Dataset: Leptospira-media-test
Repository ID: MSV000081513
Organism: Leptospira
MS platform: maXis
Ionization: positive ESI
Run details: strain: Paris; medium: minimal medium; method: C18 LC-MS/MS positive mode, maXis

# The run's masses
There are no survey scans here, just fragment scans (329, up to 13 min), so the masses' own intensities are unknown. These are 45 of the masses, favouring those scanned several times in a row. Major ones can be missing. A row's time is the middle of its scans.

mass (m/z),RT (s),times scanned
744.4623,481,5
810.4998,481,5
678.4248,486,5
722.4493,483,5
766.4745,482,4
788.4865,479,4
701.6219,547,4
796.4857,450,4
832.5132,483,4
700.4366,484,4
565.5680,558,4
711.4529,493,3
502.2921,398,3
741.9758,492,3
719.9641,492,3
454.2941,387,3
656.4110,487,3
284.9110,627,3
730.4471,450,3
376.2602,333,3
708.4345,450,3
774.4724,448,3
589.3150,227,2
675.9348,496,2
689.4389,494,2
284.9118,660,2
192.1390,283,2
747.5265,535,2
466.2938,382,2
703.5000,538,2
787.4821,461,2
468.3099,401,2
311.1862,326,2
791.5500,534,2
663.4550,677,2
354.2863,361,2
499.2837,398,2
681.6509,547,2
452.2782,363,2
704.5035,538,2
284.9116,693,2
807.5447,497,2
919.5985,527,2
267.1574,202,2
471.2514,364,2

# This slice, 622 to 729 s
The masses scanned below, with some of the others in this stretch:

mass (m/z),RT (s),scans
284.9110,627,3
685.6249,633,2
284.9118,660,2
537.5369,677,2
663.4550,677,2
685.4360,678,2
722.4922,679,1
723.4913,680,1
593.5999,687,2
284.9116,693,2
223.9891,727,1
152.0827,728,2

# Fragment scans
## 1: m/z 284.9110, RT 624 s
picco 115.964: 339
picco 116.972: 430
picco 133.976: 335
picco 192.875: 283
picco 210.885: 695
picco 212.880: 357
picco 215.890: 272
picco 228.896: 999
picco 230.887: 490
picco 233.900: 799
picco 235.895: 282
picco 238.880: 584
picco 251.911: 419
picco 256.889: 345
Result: Reads as inorganic or metal-containing ion. Estimated probability 0.80.

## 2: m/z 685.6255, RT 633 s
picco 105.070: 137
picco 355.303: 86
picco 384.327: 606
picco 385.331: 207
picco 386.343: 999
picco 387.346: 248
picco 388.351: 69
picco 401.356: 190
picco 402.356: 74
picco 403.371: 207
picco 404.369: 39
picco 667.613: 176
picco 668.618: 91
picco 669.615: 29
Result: Mass differences fit H2O to 667.613. Fragments with one fitting formula: 105.070 C8H9+.

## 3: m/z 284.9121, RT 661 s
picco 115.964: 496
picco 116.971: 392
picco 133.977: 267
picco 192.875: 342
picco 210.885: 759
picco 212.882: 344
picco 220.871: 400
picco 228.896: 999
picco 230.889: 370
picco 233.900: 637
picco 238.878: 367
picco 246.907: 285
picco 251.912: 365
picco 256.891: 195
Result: Reads as inorganic or metal-containing ion. Estimated probability 0.80.

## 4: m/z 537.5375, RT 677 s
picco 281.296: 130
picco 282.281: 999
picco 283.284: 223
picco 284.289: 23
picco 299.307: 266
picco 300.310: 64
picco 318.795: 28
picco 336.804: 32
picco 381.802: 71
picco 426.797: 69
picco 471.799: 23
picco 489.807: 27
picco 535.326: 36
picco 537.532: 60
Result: [M+H]+ of C34H68N2O2; a weak lead is N-[2-(hexadecanoylamino)ethyl]hexadecanamide, CCCCCCCCCCCCCCCC(=O)NCCNC(=O)CCCCCCCCCCCCCCC or something close to it. Estimated probability 0.60. Class: Fatty Acyls. A better scan would help confirm this.

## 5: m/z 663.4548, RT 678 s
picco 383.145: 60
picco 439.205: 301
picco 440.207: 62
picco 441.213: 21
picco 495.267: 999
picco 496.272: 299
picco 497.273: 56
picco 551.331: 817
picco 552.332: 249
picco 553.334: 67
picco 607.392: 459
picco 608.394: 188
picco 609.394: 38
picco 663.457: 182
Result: Putatively Tris(2,4-di-tert-butylphenyl)phosphate (C42H63O4P, [M+H]+): CC(C)(C)c1ccc(OP(=O)(Oc2ccc(C(C)(C)C)cc2C(C)(C)C)Oc2ccc(C(C)(C)C)cc2C(C)(C)C)c(C(C)(C)C)c1. Class: Organic acids and derivatives / Organic phosphoric acids and derivatives.

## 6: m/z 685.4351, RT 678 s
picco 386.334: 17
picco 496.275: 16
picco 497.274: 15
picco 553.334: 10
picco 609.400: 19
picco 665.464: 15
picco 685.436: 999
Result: Appears at about the same time as scan 5, and the two masses fit one molecule, C42H63O4P, as [M+H]+ there and [M+Na]+ here. The ion is then C42H63NaO4P+.

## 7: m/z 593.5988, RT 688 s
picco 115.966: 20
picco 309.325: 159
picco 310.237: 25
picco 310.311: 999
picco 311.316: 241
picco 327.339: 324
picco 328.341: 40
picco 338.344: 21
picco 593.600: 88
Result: Likely CCCCCCCCCCCCCCCCCC(=O)NCCNC(=O)CCCCCCCCCCCCCCCCC or a close isomer (C38H76N2O2, [M+H]+). Estimated probability 0.75. Class: Fatty Acyls.

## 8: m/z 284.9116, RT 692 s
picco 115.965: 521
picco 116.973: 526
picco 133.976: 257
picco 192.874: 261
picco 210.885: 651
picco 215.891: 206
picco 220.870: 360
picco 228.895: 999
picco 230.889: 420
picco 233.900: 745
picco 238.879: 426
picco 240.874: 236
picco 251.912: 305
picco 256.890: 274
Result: Reads as inorganic or metal-containing ion. Estimated probability 0.80.

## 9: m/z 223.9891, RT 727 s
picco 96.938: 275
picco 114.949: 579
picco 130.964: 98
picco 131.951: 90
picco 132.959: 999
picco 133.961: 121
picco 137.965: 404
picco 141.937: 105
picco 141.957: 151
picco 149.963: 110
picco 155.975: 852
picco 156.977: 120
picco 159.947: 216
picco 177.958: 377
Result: Reads as inorganic or metal-containing ion. Estimated probability 0.80.

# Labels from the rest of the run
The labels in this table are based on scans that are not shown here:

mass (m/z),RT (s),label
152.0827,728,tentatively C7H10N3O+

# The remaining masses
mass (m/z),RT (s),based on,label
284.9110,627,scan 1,probably an inorganic or metal-containing ion
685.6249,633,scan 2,unassigned
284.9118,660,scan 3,probably an inorganic or metal-containing ion
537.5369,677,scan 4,"tentatively N-[2-(hexadecanoylamino)ethyl]hexadecanamide or an isomer, C34H68N2O2 [M+H]+, usually a lab contaminant"
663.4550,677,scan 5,"putatively Tris(2,4-di-tert-butylphenyl)phosphate, C42H63O4P [M+H]+, usually a lab contaminant"
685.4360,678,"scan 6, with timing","probably [M+Na]+ of the molecule that gives 663.4550 (putatively Tris(2,4-di-tert-butylphenyl)phosphate), usually a lab contaminant"
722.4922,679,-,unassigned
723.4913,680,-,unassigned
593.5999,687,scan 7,"likely CCCCCCCCCCCCCCCCCC(=O)NCCNC(=O)CCCCCCCCCCCCCCCCC or an isomer, C38H76N2O2 [M+H]+, usually a lab contaminant"
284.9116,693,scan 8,probably an inorganic or metal-containing ion
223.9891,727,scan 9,probably an inorganic or metal-containing ion

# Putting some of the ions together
- At 677 s, 2 masses probably come from one molecule, putatively Tris(2,4-di-tert-butylphenyl)phosphate (C42H63O4P), usually a lab contaminant: 663.4550 [M+H]+ and 685.4360 [M+Na]+.